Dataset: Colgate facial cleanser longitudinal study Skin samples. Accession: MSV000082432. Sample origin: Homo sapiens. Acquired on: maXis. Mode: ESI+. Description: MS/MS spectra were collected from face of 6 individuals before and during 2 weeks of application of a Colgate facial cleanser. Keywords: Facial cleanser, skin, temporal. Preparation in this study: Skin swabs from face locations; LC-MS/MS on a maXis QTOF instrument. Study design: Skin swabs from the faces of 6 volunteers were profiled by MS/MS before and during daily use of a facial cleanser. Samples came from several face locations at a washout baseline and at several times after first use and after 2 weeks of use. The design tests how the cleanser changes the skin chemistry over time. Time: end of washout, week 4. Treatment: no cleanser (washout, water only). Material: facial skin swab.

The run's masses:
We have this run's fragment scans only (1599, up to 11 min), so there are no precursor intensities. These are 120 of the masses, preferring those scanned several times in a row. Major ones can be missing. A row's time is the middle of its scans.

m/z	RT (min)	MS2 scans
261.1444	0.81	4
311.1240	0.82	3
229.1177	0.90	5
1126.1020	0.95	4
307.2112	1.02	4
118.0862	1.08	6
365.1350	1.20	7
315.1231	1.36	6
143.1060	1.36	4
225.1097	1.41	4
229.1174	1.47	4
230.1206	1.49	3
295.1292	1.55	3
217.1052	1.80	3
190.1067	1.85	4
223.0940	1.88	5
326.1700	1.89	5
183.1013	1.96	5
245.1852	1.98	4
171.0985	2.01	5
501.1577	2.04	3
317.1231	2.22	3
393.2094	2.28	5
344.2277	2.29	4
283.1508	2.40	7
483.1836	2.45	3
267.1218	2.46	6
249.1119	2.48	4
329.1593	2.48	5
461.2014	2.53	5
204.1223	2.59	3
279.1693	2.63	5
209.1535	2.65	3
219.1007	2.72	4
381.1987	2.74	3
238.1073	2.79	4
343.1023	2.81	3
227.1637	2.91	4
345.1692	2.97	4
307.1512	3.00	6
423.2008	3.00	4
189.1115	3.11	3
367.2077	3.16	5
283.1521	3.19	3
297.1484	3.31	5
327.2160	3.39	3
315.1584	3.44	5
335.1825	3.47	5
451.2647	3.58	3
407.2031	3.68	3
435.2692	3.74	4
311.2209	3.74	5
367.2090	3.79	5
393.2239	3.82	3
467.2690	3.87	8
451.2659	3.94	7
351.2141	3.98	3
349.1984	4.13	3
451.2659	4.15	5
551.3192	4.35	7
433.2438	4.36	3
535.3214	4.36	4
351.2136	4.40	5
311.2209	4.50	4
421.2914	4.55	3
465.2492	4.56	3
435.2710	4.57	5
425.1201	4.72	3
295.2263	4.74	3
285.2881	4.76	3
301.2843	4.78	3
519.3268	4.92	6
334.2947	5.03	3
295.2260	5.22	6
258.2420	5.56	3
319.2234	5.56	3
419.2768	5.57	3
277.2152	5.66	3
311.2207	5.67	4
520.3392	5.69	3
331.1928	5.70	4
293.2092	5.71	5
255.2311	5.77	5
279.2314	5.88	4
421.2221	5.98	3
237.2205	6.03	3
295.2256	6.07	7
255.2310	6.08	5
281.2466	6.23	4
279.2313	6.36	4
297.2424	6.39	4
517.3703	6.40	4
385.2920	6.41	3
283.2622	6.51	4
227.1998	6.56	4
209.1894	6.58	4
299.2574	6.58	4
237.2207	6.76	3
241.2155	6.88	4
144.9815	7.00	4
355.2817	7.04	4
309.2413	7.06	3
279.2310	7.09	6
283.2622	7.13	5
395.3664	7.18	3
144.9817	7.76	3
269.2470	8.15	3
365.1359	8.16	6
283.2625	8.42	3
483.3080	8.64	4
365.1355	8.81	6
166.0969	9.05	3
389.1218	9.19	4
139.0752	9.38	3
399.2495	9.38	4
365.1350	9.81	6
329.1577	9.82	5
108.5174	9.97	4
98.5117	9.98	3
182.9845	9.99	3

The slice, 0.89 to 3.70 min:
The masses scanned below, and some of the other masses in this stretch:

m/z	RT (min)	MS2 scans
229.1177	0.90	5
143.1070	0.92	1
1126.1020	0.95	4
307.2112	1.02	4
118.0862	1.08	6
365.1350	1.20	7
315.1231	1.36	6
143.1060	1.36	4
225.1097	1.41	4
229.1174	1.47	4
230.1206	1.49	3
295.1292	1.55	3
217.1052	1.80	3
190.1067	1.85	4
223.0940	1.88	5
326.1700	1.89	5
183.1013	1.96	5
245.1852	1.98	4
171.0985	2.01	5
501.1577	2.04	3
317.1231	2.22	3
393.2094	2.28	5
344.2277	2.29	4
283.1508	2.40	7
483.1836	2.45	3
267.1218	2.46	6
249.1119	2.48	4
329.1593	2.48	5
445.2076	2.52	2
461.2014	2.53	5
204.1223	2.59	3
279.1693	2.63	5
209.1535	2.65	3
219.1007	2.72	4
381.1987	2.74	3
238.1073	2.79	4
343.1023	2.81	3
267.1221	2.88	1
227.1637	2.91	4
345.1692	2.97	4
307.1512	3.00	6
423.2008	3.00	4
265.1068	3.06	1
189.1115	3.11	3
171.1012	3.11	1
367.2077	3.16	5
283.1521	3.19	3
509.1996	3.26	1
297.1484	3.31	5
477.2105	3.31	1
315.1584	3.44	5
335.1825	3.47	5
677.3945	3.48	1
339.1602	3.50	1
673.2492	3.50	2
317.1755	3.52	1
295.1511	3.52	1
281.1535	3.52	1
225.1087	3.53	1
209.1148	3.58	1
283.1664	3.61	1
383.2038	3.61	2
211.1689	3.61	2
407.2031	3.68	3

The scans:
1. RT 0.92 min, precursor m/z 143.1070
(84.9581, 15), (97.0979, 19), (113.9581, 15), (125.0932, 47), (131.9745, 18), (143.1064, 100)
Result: Tentative composition C8H15O2+. This scan alone may not settle the call.

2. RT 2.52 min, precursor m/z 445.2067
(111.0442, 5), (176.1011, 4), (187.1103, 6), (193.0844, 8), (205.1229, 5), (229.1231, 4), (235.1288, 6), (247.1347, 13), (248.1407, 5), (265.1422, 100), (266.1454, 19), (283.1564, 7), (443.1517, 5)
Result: [M+H]+ of C21H32O10; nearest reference C1(OC2OC(CO)C(O)C(O)C2O)CC2(C)COC(C)(C1)C2(O)C=CC(C)=CC(=O)O, or a close isomer. Belongs to Lipids and lipid-like molecules / Prenol lipids.
Peak formulas, by exact mass:
111.0442: C6H7O2+
187.1103: C13H15O+
193.0844: C11H13O3+
229.1231: C15H17O2+
265.1422: C15H21O4+ loss of C6H12O6

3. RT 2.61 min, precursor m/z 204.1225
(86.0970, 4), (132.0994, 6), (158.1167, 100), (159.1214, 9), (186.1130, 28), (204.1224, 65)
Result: The ion is C9H18NO4+. Likely class: Carboxylic acids and derivatives.
Peak formulas, by exact mass:
86.0970: C5H12N+ loss of C4H6O4
158.1167: C8H16NO2+ loss of CH2O2
186.1130: C9H16NO3+ loss of H2O
204.1224: C9H18NO4+ precursor

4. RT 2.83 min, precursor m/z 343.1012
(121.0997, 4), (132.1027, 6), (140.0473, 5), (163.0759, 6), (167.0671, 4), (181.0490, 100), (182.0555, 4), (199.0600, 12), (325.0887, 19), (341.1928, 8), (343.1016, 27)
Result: The ion is C15H19O9+.
Peak formulas, by exact mass:
121.0997: C9H13+
163.0759: C10H11O2+ loss of C5H8O7
181.0490: C9H9O4+ loss of C6H10O5
199.0600: C9H11O5+ loss of C6H8O4
325.0887: C15H17O8+ loss of H2O
343.1016: C15H19O9+ precursor

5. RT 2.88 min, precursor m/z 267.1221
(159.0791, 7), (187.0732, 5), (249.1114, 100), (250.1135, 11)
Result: Likely formula C14H18O5 ([M+H]+, ion C14H19O5+).
Peak formulas, by exact mass:
159.0791: C11H11O+ loss of C3H8O4
249.1114: C14H17O4+ loss of H2O

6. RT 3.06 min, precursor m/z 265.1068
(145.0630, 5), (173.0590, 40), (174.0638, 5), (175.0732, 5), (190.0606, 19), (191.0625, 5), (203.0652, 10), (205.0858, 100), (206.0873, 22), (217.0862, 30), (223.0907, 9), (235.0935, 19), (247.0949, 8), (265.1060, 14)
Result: The ion is C14H17O5+.
Peak formulas, by exact mass:
173.0590: C11H9O2+ loss of C3H8O3
205.0858: C12H13O3+ loss of C2H4O2
217.0862: C13H13O3+ loss of CH4O2
247.0949: C14H15O4+ loss of H2O
265.1060: C14H17O5+ precursor

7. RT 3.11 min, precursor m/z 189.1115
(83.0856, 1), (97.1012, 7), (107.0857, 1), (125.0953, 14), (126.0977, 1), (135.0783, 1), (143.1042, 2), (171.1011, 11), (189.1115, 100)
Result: Neutral formula C9H16O4 ([M+H]+); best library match Azelaic acid, SMILES C(CCCC(=O)O)CCCC(=O)O. Lipid shorthand: FA 9:1;O2. Class: Lipids and lipid-like molecules > Fatty Acyls.
Peak formulas, by exact mass:
83.0856: C6H11+ loss of C3H6O4
97.1012: C7H13+ loss of C2H4O4
107.0857: C8H11+
125.0953: C8H13O+ loss of CH2O2 + H2O
171.1011: C9H15O3+ loss of H2O
189.1115: C9H17O4+ precursor

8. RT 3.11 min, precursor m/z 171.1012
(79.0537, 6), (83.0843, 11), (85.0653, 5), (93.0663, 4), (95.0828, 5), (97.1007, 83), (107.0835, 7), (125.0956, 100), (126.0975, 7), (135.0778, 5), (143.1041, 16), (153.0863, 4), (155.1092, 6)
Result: Comes out with scan 7, and together they fit one molecule, C9H16O4, as [M+H]+ there and [M+H-H2O]+ here. So this ion is probably C9H15O3+.
Peak formulas, by exact mass:
79.0537: C6H7+ loss of C3H8O3
83.0843: C6H11+ loss of C3H4O3
85.0653: C5H9O+ loss of C4H6O2
97.1007: C7H13+ loss of C2H2O3
125.0956: C8H13O+ loss of CH2O2

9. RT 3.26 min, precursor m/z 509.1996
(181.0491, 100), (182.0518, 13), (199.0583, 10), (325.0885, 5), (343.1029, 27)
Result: Likely formula C25H32O11 ([M+H]+, ion C25H33O11+). Likely class: Tannins.
Peak formulas, by exact mass:
181.0491: C9H9O4+
199.0583: C9H11O5+
325.0885: C15H17O8+ loss of C10H16O3
343.1029: C15H19O9+ loss of C10H14O2

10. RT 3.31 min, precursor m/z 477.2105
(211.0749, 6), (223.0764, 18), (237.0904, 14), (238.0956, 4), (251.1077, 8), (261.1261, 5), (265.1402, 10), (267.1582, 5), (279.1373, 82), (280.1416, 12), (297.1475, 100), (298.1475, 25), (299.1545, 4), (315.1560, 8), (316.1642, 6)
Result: Likely formula C25H32O9 ([M+H]+, ion C25H33O9+).
Peak formulas, by exact mass:
211.0749: C14H11O2+
223.0764: C15H11O2+
237.0904: C16H13O2+
251.1077: C17H15O2+
261.1261: C19H17O+
267.1582: C15H23O4+
279.1373: C19H19O2+ loss of C6H14O7
297.1475: C19H21O3+ loss of C6H12O6
315.1560: C19H23O4+ loss of C6H10O5

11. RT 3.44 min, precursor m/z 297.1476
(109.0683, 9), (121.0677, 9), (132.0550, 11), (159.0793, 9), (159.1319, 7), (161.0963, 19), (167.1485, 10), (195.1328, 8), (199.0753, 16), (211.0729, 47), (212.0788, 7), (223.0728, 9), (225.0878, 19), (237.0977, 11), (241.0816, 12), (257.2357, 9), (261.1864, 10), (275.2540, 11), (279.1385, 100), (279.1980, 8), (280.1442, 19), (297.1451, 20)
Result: The ion is C19H21O3+.
Possible structures for C19H20O3 [M+H]+ (probability):
Cryptotanshinone, CC1COC2=C1C(=O)C(=O)c1c2ccc2c1CCCC2(C)C 0.26
CC1=COC2c3ccc4c(c3C(=O)C(=O)C12)CCCC4(C)C 0.05
other 0.69
Peak formulas, by exact mass:
159.0793: C11H11O+ loss of C8H10O2
161.0963: C11H13O+ loss of C8H8O2
199.0753: C13H11O2+ loss of C6H10O
279.1385: C19H19O2+ loss of H2O
297.1451: C19H21O3+ precursor

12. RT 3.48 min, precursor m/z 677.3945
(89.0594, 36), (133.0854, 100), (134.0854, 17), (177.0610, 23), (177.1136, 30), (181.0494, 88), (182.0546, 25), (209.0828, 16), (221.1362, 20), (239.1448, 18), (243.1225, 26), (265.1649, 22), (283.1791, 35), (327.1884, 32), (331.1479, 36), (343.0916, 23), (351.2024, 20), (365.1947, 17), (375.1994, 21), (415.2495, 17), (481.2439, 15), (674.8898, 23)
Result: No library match. No formula scored well. Small ions: 89.0594 C4H9O2+. Often a marker: 89.0594 (polyethylene glycol unit); isomers are possible.

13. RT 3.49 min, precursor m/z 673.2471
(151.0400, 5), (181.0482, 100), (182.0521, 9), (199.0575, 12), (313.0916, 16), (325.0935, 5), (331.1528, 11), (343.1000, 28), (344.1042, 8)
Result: Tentative composition C34H41O14+. Likely class: Tannins.
Peak formulas, by exact mass:
181.0482: C9H9O4+
313.0916: C14H17O8+
325.0935: C15H17O8+
331.1528: C19H23O5+
343.1000: C15H19O9+

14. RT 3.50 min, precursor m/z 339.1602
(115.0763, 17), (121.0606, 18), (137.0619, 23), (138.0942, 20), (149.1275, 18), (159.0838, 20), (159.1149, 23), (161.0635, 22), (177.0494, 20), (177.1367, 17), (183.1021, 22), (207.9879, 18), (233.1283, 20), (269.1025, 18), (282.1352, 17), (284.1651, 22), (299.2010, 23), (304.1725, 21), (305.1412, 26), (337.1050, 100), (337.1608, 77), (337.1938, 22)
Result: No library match. No formula scored well. Small ions: 149.1275 C6H17N2O2+, 115.0763 C6H11O2+.

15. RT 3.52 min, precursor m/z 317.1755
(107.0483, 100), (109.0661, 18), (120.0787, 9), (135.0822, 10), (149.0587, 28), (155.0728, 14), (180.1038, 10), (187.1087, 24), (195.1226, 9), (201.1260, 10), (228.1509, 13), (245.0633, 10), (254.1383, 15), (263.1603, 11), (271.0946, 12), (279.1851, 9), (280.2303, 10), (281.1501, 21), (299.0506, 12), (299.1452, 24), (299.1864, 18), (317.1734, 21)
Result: Tentative composition C19H25O4+.

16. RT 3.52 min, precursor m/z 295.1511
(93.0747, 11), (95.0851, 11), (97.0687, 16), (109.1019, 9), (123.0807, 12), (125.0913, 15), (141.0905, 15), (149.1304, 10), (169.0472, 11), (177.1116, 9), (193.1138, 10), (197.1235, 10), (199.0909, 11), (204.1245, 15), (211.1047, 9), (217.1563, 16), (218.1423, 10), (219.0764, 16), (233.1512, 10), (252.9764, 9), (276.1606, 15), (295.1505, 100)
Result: Tentative composition C14H24NaO5+. This spectrum alone may not be enough to confirm it.

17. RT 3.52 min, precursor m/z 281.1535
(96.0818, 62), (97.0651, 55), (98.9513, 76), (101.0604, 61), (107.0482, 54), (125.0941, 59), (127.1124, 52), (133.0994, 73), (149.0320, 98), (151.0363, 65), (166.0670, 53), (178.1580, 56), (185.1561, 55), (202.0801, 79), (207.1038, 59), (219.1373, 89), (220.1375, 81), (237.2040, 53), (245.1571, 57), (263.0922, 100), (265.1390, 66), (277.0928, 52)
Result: The ion is C19H21O2+. This scan alone may not settle the call. Some main peaks are unassigned, so the spectrum may be mixed.

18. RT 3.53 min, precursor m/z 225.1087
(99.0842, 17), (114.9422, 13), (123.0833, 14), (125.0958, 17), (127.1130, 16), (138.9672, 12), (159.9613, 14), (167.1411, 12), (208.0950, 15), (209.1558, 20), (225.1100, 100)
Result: Tentative composition C10H18NaO4+. This scan alone may not settle the call.

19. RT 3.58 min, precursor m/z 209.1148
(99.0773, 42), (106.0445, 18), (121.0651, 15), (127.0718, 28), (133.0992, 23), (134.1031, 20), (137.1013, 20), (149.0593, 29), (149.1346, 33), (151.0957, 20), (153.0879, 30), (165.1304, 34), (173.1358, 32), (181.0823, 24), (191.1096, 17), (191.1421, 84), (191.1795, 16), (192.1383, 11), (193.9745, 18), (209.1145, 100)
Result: Tentative composition C10H18NaO3+. This scan alone may not settle the call.

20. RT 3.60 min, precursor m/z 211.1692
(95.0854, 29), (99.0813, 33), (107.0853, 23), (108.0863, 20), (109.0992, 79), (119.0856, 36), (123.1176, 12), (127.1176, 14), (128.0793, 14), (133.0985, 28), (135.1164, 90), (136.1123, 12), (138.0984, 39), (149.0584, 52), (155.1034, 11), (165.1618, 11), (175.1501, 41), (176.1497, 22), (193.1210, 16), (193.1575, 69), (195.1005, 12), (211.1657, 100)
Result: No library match. No formula scored well. Losses from the precursor: H2O to 193.1575. Small ions: 136.1123 C9H14N+, 135.1164 C10H15+, 123.1176 C9H15+, 107.0853 C8H11+, 99.0813 C6H11O+, 95.0854 C7H11+.

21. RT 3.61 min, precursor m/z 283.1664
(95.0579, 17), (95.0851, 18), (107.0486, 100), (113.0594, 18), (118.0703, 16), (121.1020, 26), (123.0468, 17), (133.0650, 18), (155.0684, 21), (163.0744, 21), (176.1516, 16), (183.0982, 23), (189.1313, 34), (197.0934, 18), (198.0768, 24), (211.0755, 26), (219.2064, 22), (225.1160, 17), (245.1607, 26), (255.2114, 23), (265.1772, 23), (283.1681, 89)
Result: Tentative composition C19H23O2+. This scan alone may not settle the call. Some main peaks are unassigned, so the spectrum may be mixed.

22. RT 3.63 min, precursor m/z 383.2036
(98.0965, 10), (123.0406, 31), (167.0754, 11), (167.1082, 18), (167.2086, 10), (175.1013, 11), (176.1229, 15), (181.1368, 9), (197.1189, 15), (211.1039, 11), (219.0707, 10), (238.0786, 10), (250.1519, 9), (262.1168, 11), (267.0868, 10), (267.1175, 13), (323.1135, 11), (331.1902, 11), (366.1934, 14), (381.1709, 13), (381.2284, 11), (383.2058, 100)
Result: Tentative composition C20H31O7+. This spectrum alone may not be enough to confirm it.

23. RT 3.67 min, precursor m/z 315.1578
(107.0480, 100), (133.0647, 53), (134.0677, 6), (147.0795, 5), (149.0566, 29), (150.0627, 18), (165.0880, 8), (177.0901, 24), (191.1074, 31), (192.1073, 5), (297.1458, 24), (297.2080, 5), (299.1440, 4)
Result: Likely Platyphyllonol, O=C(CCc1ccc(O)cc1)CC(O)CCc1ccc(O)cc1 or a close isomer (C19H22O4, [M+H]+). Likely class: Diarylheptanoids.
Possible structures for C19H22O4 [M+H]+ (probability):
Platyphyllonol, O=C(CCc1ccc(O)cc1)CC(O)CCc1ccc(O)cc1 0.34
other 0.66
Peak formulas, by exact mass:
107.0480: C7H7O+
133.0647: C9H9O+ loss of C10H14O3
147.0795: C10H11O+ loss of C9H12O3
177.0901: C11H13O2+ loss of C8H10O2
191.1074: C12H15O2+ loss of C7H8O2
297.1458: C19H21O3+ loss of H2O

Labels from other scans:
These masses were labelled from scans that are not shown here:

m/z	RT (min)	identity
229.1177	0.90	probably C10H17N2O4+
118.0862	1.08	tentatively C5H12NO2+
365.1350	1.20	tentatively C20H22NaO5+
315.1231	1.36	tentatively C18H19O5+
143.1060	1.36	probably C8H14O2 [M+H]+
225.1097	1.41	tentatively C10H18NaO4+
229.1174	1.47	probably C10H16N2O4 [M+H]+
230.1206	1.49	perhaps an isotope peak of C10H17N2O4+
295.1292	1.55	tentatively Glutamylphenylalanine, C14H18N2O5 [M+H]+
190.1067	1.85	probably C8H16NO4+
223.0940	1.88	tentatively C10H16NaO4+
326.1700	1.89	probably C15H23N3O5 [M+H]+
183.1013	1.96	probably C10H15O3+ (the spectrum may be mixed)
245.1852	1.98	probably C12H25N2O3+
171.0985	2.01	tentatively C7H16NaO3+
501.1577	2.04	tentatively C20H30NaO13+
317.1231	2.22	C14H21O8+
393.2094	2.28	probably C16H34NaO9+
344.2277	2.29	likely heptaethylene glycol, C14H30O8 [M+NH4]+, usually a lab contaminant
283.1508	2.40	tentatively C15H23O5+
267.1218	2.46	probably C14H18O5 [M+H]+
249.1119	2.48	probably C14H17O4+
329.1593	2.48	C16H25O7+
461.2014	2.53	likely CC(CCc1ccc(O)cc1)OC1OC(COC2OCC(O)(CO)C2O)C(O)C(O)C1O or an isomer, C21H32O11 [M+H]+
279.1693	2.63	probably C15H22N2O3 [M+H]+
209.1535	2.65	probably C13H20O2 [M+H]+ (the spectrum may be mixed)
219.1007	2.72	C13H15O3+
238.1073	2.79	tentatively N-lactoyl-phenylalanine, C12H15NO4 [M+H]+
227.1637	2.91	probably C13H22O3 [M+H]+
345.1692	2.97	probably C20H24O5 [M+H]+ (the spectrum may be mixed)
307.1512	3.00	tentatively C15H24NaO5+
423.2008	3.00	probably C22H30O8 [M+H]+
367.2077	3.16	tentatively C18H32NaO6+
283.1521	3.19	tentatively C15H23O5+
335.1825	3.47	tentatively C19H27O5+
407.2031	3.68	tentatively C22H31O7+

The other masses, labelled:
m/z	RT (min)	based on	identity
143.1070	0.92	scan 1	tentatively C8H15O2+
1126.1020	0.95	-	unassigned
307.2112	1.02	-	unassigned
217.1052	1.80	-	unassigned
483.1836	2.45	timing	probably [M+Na]+ of the molecule that gives 461.2014 (C21H32O11)
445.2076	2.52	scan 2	tentatively CC(C=CC1(O)C2(C)COC1(C)CC(OC1OC(CO)C(O)C(O)C1O)C2)=CC(=O)O or an isomer, C21H32O10 [M+H]+
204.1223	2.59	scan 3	C9H18NO4+
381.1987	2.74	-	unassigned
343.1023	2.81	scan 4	C15H19O9+
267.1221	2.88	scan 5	probably C14H18O5 [M+H]+
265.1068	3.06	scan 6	C14H17O5+
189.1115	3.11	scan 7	putatively Azelaic acid, C9H16O4 [M+H]+
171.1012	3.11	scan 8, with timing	probably [M+H-H2O]+ of the molecule that gives 189.1115 (putatively Azelaic acid)
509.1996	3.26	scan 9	probably C25H32O11 [M+H]+
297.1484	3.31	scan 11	C19H21O3+
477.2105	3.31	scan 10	probably C25H32O9 [M+H]+
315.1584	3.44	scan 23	likely Platyphyllonol or an isomer, C19H22O4 [M+H]+
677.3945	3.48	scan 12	unassigned
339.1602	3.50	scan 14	unassigned
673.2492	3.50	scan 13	tentatively C34H41O14+
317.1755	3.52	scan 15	tentatively C19H25O4+
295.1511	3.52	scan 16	tentatively C14H24NaO5+
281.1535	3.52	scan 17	probably C19H21O2+ (the spectrum may be mixed)
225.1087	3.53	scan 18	tentatively C10H18NaO4+
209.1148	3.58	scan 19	tentatively C10H18NaO3+
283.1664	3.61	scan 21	tentatively C19H23O2+ (the spectrum may be mixed)
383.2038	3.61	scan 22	tentatively C20H31O7+
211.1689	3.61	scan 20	unassigned

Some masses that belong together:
- At 2.53 min, 2 masses probably come from one molecule, likely CC(CCc1ccc(O)cc1)OC1OC(COC2OCC(O)(CO)C2O)C(O)C(O)C1O or an isomer (C21H32O11): 461.2014 [M+H]+ and 483.1836 [M+Na]+.
- At 3.11 min, 2 masses probably come from one molecule, putatively Azelaic acid (C9H16O4): 189.1115 [M+H]+ and 171.1012 [M+H-H2O]+.